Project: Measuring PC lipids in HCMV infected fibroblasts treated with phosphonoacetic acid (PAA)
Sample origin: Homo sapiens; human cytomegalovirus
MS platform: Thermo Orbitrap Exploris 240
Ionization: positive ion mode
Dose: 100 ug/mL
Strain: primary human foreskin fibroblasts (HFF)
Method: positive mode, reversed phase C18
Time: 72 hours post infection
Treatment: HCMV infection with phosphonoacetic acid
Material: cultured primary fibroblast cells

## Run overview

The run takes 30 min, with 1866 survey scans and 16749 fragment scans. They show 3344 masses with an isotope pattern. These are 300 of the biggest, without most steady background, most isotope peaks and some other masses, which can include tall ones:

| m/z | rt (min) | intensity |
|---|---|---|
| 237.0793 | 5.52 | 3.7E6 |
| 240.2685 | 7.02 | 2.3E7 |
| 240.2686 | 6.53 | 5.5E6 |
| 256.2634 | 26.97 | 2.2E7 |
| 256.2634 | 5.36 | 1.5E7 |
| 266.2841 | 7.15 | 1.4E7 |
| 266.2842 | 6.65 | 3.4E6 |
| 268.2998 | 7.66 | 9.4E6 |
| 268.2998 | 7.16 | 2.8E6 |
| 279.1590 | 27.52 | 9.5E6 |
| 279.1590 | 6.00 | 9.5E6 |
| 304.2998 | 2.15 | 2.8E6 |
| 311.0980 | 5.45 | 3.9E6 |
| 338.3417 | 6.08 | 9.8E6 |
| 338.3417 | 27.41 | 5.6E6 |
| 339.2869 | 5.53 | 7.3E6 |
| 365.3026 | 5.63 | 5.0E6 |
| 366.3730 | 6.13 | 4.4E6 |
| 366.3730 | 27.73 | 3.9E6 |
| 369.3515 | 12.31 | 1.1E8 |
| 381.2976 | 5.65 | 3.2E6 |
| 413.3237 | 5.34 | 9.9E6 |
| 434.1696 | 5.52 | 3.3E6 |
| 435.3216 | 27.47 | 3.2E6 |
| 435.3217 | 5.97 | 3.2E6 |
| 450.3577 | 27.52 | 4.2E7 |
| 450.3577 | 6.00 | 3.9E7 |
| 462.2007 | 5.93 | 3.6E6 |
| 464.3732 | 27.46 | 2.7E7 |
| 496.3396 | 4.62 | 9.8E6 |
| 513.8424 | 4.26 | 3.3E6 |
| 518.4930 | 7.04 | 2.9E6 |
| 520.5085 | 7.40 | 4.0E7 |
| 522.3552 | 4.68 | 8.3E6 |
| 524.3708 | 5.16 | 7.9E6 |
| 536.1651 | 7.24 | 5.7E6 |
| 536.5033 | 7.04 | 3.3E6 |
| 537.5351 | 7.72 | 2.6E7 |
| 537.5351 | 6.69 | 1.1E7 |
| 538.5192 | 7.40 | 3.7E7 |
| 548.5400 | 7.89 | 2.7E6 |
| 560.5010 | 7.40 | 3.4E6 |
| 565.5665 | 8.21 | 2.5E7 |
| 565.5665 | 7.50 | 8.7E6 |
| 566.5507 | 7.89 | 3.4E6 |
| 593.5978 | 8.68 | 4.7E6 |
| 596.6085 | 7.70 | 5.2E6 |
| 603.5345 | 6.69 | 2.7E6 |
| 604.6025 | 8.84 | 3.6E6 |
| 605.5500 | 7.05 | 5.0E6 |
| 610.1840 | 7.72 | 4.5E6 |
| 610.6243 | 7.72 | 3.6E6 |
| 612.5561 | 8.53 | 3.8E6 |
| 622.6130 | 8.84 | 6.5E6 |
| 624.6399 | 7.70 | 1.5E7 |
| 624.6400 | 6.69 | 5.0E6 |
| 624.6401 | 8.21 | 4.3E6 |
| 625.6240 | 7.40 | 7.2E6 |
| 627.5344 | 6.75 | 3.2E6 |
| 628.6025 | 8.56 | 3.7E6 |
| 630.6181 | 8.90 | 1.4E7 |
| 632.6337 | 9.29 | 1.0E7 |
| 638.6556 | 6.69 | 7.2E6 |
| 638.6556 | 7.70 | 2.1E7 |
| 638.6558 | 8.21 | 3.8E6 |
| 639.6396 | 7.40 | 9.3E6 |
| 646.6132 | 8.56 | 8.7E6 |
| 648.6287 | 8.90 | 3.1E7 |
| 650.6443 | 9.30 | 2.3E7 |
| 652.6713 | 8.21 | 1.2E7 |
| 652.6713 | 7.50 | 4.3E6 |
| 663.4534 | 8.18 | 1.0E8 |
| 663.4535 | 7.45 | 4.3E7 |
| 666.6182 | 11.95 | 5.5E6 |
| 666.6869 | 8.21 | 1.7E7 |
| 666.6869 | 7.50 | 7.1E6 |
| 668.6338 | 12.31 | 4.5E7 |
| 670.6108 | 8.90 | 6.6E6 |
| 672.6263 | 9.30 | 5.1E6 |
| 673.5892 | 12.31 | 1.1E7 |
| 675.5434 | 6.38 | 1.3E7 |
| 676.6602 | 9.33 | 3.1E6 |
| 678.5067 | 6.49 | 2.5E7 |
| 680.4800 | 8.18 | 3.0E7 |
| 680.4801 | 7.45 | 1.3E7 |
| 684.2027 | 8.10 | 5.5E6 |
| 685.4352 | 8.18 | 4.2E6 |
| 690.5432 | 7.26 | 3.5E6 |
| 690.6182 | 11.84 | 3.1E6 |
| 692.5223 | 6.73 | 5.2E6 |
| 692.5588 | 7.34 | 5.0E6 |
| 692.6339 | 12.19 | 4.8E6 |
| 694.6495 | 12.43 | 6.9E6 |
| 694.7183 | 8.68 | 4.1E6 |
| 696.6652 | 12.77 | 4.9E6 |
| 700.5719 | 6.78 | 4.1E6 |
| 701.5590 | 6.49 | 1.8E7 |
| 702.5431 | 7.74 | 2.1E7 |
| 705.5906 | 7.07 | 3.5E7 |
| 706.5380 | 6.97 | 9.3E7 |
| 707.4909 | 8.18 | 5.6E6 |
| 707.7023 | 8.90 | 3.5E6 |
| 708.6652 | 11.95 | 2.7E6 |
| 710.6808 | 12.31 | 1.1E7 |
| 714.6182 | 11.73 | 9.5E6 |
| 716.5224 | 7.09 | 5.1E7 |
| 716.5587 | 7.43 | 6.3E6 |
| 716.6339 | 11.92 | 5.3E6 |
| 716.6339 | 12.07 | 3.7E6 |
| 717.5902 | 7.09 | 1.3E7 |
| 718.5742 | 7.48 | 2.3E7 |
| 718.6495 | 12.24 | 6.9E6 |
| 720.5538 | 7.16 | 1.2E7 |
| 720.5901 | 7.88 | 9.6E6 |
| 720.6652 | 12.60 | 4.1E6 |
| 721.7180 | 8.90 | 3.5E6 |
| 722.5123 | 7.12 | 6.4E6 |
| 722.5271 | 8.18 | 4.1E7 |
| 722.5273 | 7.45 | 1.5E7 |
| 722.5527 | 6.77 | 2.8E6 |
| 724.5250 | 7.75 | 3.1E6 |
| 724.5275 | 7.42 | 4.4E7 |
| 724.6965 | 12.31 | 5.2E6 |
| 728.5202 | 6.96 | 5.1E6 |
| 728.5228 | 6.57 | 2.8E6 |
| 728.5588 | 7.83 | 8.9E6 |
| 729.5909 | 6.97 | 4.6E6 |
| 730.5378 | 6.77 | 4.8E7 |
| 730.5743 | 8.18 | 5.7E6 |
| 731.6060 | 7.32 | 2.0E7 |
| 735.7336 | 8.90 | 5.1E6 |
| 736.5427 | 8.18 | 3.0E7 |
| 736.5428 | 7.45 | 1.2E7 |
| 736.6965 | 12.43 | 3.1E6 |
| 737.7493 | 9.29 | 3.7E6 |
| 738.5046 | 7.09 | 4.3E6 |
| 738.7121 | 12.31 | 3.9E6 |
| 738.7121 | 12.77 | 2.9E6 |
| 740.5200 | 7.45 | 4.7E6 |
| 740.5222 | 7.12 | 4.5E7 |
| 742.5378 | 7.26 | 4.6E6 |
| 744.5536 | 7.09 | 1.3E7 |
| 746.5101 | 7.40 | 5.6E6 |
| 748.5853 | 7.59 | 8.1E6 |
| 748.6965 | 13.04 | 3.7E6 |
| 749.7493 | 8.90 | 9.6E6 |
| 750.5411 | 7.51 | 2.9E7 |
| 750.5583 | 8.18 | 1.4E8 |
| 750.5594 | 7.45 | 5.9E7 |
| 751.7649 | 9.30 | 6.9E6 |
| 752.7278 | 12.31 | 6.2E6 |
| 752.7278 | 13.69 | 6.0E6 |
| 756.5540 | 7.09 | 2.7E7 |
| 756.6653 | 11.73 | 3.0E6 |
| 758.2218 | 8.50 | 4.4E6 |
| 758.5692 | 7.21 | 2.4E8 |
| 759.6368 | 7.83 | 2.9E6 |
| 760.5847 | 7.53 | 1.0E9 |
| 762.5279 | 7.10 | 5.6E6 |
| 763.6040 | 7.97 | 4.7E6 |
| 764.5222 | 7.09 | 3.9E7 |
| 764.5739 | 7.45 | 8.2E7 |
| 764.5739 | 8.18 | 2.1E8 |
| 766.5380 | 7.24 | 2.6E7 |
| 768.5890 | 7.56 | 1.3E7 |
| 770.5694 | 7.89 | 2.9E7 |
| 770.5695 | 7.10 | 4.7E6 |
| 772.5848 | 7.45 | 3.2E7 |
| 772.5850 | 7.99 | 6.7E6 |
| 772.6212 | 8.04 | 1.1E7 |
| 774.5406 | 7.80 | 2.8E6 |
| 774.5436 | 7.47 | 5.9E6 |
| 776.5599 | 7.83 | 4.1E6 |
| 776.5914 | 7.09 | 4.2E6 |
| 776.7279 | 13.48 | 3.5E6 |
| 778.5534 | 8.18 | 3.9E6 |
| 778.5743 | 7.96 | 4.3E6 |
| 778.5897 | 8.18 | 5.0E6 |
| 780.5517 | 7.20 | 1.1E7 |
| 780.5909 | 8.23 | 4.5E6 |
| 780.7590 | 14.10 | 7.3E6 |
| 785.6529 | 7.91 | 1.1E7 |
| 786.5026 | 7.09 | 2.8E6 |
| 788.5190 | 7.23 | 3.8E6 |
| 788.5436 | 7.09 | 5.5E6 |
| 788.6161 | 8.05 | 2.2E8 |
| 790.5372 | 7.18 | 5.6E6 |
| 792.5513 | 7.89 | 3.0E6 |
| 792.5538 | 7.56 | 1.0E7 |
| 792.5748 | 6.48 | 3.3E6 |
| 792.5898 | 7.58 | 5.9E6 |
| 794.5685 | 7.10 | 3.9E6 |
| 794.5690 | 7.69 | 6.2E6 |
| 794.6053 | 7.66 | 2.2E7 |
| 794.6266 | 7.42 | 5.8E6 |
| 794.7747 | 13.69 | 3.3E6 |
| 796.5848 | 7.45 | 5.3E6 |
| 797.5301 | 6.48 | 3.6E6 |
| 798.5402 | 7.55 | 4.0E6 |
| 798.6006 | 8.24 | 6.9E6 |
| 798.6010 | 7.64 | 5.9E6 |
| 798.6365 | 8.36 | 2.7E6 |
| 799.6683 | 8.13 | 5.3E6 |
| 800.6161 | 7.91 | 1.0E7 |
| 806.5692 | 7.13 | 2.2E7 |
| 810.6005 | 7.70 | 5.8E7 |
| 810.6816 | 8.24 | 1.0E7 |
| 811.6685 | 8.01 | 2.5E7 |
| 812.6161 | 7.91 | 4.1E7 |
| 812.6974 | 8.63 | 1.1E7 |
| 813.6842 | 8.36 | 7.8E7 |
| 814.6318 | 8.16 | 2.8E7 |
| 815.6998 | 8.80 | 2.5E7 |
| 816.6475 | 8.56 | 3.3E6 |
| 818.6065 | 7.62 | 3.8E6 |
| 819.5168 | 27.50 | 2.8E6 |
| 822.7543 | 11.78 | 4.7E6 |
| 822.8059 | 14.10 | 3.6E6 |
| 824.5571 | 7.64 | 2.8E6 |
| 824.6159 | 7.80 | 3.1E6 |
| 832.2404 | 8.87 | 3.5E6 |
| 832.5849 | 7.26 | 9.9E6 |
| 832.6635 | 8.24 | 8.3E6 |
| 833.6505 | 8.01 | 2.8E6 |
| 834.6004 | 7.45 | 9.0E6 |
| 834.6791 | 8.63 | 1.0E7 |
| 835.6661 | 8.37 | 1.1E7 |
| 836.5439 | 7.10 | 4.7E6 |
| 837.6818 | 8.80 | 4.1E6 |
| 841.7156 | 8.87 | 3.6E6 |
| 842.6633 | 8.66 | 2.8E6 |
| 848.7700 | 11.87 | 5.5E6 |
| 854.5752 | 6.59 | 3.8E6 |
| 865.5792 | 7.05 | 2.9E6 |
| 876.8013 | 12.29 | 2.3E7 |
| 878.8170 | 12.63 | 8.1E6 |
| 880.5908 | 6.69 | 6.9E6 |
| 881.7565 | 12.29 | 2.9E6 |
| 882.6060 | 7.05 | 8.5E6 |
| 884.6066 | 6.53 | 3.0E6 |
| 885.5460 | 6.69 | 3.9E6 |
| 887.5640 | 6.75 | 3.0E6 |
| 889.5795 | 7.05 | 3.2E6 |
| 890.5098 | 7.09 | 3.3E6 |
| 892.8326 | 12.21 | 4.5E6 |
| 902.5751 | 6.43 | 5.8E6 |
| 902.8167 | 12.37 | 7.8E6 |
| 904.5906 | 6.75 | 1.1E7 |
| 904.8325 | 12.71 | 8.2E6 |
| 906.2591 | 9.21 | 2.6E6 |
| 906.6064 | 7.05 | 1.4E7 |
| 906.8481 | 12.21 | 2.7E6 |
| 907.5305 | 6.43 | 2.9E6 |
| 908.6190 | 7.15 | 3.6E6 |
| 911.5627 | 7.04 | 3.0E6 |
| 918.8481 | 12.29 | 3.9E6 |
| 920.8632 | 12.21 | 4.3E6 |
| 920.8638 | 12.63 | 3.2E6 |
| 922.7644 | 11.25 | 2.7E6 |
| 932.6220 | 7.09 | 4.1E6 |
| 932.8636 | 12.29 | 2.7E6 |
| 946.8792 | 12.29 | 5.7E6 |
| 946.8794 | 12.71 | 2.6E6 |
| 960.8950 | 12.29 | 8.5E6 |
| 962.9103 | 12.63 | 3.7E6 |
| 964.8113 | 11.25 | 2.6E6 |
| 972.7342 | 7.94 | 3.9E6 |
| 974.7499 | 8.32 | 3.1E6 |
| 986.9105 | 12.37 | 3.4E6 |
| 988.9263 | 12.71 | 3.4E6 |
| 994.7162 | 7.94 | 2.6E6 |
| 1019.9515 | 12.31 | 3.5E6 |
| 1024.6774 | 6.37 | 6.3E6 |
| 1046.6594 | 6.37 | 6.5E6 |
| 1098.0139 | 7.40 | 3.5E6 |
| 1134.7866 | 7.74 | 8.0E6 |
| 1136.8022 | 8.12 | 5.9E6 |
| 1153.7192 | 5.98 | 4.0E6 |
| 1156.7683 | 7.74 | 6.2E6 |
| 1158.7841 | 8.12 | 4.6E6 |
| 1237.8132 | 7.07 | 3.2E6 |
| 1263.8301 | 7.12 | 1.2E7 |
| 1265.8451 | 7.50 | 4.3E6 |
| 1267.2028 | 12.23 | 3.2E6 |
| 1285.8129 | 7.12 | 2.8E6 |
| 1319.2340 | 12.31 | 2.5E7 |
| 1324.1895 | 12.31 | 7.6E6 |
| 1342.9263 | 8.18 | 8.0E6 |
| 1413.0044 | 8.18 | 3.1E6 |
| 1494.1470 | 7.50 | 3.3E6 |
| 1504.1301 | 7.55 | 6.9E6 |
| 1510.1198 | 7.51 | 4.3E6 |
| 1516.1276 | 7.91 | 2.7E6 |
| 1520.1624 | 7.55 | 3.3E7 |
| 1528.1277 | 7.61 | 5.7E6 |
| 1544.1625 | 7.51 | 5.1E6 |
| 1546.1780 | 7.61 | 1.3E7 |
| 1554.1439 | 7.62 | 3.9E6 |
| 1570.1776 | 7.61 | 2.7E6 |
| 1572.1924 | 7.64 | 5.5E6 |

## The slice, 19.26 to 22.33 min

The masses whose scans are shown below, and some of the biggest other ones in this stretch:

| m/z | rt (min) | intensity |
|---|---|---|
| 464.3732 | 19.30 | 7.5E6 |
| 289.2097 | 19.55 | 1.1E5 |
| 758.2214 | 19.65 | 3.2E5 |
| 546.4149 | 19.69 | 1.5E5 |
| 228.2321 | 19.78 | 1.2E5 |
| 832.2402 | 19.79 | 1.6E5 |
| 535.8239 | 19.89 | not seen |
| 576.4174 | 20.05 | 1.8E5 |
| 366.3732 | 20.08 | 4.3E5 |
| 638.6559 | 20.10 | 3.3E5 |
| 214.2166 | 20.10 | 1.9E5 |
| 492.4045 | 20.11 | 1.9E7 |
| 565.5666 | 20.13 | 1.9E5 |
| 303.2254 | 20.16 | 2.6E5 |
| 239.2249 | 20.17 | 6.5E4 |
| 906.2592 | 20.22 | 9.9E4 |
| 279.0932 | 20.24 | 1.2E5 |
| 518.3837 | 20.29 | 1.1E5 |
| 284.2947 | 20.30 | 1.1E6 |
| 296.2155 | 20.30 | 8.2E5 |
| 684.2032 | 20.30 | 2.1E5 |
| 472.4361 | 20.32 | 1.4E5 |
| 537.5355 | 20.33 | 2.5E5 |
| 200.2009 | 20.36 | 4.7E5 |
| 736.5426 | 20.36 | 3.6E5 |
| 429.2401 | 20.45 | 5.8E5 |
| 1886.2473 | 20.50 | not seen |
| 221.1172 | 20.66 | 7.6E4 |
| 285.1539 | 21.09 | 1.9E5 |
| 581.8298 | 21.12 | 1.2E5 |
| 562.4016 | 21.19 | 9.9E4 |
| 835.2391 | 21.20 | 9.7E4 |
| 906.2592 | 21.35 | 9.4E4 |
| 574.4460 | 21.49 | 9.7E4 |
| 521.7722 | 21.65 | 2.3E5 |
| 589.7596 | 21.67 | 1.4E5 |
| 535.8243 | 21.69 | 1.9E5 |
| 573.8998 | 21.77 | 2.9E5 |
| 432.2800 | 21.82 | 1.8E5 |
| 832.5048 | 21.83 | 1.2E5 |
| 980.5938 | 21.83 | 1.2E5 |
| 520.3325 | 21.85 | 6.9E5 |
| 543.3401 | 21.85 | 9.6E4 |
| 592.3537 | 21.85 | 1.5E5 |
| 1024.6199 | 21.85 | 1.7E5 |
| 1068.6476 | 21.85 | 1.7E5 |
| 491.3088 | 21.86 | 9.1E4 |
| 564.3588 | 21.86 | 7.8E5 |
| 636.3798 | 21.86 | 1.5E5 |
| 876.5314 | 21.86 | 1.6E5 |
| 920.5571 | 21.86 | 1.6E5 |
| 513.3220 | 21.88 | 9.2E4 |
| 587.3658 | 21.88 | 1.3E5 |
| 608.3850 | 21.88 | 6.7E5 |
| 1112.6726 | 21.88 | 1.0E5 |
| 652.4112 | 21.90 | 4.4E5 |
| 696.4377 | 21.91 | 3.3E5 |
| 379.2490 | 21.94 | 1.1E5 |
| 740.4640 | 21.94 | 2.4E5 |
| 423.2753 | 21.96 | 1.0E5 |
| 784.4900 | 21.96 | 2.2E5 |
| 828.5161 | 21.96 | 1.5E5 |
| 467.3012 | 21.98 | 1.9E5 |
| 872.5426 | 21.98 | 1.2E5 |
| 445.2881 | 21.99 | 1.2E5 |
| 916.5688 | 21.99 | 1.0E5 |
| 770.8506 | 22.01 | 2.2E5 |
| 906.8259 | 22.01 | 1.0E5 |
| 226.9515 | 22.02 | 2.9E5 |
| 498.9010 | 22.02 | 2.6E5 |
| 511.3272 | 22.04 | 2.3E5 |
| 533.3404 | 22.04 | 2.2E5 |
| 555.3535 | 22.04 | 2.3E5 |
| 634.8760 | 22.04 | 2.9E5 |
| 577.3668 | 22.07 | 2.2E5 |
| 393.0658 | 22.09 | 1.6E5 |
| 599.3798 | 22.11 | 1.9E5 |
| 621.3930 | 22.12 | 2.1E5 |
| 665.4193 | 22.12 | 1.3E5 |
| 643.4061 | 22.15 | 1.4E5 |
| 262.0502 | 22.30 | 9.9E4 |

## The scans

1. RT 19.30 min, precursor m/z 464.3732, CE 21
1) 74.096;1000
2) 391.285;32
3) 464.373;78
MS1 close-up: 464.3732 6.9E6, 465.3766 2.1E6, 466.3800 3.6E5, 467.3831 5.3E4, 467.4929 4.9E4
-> Tentative composition C28H50NO4+.
Peak assignments:
  74.096 C4H12N+
  464.373 C28H50NO4+ (precursor)

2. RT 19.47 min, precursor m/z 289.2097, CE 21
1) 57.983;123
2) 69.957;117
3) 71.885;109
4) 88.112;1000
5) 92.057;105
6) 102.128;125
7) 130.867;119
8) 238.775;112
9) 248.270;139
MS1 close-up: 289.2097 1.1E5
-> Not annotated.

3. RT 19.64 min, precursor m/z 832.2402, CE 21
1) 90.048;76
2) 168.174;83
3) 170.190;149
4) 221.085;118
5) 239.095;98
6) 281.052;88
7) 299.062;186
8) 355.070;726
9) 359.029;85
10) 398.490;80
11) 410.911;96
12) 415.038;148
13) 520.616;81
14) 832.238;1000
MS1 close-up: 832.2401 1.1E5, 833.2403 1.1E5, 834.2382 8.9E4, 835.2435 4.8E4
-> No annotation.

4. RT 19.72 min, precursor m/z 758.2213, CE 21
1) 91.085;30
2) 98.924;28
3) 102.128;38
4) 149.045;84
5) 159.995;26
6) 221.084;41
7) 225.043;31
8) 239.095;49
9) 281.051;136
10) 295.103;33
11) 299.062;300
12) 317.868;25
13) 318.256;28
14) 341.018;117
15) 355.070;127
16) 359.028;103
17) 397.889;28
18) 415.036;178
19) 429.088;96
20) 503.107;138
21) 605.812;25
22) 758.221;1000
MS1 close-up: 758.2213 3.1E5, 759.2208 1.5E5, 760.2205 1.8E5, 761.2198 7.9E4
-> Not annotated.

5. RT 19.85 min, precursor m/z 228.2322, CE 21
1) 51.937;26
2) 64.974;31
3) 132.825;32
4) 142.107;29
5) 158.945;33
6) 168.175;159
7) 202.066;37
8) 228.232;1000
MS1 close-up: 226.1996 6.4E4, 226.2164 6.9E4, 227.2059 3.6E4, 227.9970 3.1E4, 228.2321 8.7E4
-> Tentative composition C14H30NO+.

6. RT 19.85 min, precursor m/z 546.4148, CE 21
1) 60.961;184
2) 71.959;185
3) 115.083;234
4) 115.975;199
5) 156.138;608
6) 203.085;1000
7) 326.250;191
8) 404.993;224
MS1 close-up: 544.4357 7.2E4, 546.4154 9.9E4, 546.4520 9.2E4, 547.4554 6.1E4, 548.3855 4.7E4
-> Candidate ion formulas, none certain: C33H56NO5+, score 0.29.

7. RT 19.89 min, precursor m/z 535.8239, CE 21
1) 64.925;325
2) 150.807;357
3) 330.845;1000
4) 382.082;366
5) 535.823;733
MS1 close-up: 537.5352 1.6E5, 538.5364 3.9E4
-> Likely inorganic or metal-containing ion.

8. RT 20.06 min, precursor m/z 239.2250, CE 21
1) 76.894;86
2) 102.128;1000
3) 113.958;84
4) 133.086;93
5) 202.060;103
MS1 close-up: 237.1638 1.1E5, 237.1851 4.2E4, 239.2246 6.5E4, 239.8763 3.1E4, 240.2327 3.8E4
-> No confident match or formula.

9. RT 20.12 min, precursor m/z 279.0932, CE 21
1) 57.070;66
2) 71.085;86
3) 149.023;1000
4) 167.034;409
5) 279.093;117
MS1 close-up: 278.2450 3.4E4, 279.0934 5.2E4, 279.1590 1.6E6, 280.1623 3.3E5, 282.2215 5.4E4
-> No annotation. The spectrum may be mixed.

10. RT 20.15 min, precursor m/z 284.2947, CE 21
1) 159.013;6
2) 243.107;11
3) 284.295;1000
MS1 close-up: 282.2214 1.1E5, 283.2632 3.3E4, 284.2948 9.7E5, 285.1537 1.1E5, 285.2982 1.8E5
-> Tentative composition C18H38NO+. May be an in-source fragment.

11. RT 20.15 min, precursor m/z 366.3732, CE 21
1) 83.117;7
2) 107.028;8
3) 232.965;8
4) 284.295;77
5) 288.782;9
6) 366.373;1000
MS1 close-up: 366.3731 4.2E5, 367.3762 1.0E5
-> Tentative composition C24H48NO+.
Peak assignments:
  284.295 C18H38NO+ (loss of C6H10)
  366.373 C24H48NO+ (precursor)
Chance of each structure for C24H47NO [M+H]+:
  N-cyclohexyloctadecanamide, CCCCCCCCCCCCCCCCCC(=O)NC1CCCCC1, p=0.14
  not listed, p=0.86

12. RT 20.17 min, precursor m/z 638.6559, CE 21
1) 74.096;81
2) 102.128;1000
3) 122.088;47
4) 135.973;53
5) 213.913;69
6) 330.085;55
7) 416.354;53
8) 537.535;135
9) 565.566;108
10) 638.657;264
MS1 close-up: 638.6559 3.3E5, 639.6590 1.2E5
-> Candidate ion formulas, none certain: C40H84N3O2+, score 0.43.

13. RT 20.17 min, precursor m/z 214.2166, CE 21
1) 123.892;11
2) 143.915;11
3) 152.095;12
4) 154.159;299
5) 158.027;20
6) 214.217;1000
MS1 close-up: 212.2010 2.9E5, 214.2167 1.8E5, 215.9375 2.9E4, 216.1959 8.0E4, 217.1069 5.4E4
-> Likely formula C13H27NO ([M+H]+, ion C13H28NO+).
Peak assignments:
  154.159 C10H20N+ (loss of C3H8O)
  214.217 C13H28NO+ (precursor)

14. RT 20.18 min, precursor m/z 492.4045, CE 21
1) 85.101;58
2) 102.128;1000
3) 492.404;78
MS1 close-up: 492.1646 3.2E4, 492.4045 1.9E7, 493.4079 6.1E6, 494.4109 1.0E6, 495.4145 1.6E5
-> Tentative composition C30H54NO4+. A better scan would help confirm this.
Peak assignments:
  85.101 C6H13+
  492.404 C30H54NO4+ (precursor)

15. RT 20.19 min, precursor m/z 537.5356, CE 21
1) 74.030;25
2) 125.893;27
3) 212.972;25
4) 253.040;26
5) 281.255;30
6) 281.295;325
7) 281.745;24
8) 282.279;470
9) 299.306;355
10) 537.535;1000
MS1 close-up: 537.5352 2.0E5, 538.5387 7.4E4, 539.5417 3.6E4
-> [M+H]+ of C34H68N2O2; probably N-[2-(hexadecanoylamino)ethyl]hexadecanamide, CCCCCCCCCCCCCCCC(=O)NCCNC(=O)CCCCCCCCCCCCCCC or a near isomer. Likely class: Fatty Acyls.
Peak assignments:
  281.295 C18H37N2+
  282.279 C18H36NO+
  299.306 C18H39N2O+
  537.535 C34H69N2O2+ (precursor)

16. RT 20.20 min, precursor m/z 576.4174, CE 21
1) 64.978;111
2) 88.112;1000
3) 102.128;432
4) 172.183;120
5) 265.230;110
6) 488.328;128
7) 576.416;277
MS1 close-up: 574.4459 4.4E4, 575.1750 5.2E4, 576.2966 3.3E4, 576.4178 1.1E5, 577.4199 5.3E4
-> Candidate ion formulas, none certain: C34H59NO4P+, score 0.41.

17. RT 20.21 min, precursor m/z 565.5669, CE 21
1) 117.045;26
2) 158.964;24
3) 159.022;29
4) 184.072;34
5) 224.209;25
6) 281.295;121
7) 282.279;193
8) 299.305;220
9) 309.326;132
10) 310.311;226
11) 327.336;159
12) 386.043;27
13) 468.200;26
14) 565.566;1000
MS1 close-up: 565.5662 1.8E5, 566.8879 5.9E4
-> [M+H]+ of C36H72N2O2; probably N-[2-(hexadecanoylamino)ethyl]octadecanamide, CCCCCCCCCCCCCCCCCC(=O)NCCNC(=O)CCCCCCCCCCCCCCC or a near isomer.
Peak assignments:
  281.295 C18H37N2+
  282.279 C18H36NO+
  299.305 C18H39N2O+
  309.326 C20H41N2+
  310.311 C20H40NO+
  327.336 C20H43N2O+
  565.566 C36H73N2O2+ (precursor)

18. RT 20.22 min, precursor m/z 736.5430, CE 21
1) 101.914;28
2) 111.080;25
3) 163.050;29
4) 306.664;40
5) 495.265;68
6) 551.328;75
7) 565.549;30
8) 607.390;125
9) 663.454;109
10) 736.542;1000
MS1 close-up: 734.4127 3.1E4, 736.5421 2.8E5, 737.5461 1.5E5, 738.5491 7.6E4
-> Tentative composition C51H71NNaO+. A better scan would help confirm this.
Peak assignments:
  111.080 C7H11O+
  495.265 C35H36NaO+
  551.328 C39H44NaO+
  607.390 C43H52NaO+
  663.454 C47H60NaO+ (loss of C4H11N)
  736.542 C51H71NNaO+ (precursor)

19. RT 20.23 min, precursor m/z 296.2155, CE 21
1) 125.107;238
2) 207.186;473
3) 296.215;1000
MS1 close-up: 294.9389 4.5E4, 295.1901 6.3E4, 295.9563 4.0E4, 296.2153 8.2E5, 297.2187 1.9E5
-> Candidate ion formulas, none certain: C16H30N3S+, score 0.81. The first would be C16H29N3S as [M+H]+. Assuming C16H30N3S+: fragments: 207.186 C13H23N2+, 125.107 C7H13N2+.

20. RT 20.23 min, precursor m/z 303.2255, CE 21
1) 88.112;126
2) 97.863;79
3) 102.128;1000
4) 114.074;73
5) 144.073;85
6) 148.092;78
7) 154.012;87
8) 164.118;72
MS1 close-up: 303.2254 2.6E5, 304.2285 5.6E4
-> Unknown.

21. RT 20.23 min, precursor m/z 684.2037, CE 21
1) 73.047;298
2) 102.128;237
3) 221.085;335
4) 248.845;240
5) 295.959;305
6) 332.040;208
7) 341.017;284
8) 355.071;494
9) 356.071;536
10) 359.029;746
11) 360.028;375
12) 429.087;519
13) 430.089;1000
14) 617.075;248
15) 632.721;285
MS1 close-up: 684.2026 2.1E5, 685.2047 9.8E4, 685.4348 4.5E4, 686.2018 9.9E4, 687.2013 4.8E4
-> Likely siloxane background ion.

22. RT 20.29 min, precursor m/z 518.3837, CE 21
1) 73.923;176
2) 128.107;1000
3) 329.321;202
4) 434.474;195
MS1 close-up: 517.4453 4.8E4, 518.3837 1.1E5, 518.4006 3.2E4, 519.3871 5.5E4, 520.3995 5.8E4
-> Tentative composition C31H52NO5+.
Peak assignments:
  128.107 C7H14NO+

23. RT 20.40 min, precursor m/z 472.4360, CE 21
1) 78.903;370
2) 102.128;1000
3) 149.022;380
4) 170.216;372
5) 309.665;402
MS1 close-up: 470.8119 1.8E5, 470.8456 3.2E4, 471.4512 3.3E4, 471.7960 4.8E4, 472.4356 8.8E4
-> Tentative composition C28H58NO4+. Some main peaks are unassigned, so the spectrum may be mixed.

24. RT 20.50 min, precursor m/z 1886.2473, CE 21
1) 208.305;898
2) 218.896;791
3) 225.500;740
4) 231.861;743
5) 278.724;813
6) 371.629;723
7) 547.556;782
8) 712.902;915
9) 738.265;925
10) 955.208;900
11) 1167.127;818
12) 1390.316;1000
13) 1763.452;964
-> Tentative composition C102H183O26P2+. Some main peaks are unassigned, so the spectrum may be mixed.

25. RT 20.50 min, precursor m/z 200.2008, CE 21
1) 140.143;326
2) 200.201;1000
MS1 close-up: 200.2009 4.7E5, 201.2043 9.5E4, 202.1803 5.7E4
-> Likely formula C12H25NO ([M+H]+, ion C12H26NO+).
Peak assignments:
  140.143 C9H18N+ (loss of C3H8O)
  200.201 C12H26NO+ (precursor)

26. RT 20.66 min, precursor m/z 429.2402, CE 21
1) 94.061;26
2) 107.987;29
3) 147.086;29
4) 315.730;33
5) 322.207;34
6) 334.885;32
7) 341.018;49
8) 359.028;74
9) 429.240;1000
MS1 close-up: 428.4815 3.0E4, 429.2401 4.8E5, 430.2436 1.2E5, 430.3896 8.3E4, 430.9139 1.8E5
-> Likely siloxane background ion. A better scan would help confirm this.

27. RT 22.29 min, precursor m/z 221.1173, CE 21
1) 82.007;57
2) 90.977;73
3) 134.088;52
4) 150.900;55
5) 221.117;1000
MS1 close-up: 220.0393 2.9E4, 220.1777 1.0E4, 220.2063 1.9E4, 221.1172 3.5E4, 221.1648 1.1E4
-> Tentative composition C13H17O3+. A better scan would help confirm this.

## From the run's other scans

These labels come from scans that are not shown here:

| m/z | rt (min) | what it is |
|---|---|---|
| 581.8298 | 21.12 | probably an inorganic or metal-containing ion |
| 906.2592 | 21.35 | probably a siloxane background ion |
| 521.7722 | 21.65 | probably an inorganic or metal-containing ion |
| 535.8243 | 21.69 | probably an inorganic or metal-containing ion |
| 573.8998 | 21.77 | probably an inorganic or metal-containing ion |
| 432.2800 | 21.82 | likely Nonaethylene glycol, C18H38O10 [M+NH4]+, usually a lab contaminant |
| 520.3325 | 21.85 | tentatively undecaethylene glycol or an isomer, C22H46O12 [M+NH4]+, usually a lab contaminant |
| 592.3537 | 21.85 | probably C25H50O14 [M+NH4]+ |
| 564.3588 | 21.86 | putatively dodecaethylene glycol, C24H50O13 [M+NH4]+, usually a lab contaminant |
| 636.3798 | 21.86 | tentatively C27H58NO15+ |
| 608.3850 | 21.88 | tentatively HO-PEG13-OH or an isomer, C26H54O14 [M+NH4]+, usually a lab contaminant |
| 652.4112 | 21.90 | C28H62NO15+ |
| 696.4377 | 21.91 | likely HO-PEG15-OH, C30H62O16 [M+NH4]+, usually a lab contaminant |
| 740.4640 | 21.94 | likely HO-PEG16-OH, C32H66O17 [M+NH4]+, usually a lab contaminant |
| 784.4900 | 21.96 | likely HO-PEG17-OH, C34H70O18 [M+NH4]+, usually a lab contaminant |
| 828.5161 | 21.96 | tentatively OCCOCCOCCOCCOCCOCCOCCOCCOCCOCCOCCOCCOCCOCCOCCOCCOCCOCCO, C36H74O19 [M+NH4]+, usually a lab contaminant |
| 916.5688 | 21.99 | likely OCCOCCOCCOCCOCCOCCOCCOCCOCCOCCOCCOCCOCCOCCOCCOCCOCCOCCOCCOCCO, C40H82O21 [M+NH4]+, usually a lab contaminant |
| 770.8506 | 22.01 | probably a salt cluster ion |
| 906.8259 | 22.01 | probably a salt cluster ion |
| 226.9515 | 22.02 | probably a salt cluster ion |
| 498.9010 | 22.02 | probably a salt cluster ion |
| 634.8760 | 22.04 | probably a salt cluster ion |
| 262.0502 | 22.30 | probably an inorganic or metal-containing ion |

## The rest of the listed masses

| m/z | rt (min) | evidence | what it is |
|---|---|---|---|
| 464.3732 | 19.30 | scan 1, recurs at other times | tentatively C28H50NO4+ (perhaps background, or a peak's tail) |
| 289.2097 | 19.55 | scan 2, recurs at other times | unassigned (perhaps background, or a peak's tail) |
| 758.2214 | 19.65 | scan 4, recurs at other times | unassigned (perhaps background, or a peak's tail) |
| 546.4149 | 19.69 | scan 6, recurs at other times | unassigned (perhaps background, or a peak's tail) |
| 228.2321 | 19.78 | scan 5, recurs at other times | tentatively C14H30NO+ (perhaps background, or a peak's tail) |
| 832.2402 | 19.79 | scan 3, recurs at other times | unassigned (perhaps background, or a peak's tail) |
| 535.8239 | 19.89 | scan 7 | probably an inorganic or metal-containing ion (not in the survey scan, so doubtful) |
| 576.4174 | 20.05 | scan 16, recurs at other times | unassigned (perhaps background, or a peak's tail) |
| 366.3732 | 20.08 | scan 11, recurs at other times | tentatively C24H48NO+ (perhaps background, or a peak's tail) |
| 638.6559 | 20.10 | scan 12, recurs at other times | unassigned (perhaps background, or a peak's tail) |
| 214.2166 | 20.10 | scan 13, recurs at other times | probably C13H27NO [M+H]+ (perhaps background, or a peak's tail) |
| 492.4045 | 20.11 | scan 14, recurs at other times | tentatively C30H54NO4+ (perhaps background, or a peak's tail) |
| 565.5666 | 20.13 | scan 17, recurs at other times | likely N-[2-(hexadecanoylamino)ethyl]octadecanamide or an isomer, C36H72N2O2 [M+H]+, usually a lab contaminant (perhaps background, or a peak's tail) |
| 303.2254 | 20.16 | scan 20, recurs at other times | unassigned (perhaps background, or a peak's tail) |
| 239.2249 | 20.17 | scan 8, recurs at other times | unassigned (perhaps background, or a peak's tail) |
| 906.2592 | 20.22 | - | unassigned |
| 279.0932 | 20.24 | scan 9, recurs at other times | unassigned (perhaps background, or a peak's tail) |
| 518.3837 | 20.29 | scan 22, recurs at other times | tentatively C31H52NO5+ (perhaps background, or a peak's tail) |
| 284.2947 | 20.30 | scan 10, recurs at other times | tentatively C18H38NO+ (perhaps background, or a peak's tail) |
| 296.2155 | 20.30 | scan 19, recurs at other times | unassigned (perhaps background, or a peak's tail) |
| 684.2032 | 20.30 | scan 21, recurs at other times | probably a siloxane background ion (perhaps background, or a peak's tail) |
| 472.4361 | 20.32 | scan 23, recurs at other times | tentatively C28H58NO4+ (the spectrum may be mixed) (perhaps background, or a peak's tail) |
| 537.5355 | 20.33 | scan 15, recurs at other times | likely N-[2-(hexadecanoylamino)ethyl]hexadecanamide or an isomer, C34H68N2O2 [M+H]+, usually a lab contaminant (perhaps background, or a peak's tail) |
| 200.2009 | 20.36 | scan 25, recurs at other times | probably C12H25NO [M+H]+ (perhaps background, or a peak's tail) |
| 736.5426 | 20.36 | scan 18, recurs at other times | tentatively C51H71NNaO+ (perhaps background, or a peak's tail) |
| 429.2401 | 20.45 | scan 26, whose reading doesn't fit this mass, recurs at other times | unassigned (perhaps background, or a peak's tail) |
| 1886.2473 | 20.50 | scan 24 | tentatively C102H183O26P2+ (the spectrum may be mixed) (not in the survey scan, so doubtful) |
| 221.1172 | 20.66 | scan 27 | tentatively C13H17O3+ |
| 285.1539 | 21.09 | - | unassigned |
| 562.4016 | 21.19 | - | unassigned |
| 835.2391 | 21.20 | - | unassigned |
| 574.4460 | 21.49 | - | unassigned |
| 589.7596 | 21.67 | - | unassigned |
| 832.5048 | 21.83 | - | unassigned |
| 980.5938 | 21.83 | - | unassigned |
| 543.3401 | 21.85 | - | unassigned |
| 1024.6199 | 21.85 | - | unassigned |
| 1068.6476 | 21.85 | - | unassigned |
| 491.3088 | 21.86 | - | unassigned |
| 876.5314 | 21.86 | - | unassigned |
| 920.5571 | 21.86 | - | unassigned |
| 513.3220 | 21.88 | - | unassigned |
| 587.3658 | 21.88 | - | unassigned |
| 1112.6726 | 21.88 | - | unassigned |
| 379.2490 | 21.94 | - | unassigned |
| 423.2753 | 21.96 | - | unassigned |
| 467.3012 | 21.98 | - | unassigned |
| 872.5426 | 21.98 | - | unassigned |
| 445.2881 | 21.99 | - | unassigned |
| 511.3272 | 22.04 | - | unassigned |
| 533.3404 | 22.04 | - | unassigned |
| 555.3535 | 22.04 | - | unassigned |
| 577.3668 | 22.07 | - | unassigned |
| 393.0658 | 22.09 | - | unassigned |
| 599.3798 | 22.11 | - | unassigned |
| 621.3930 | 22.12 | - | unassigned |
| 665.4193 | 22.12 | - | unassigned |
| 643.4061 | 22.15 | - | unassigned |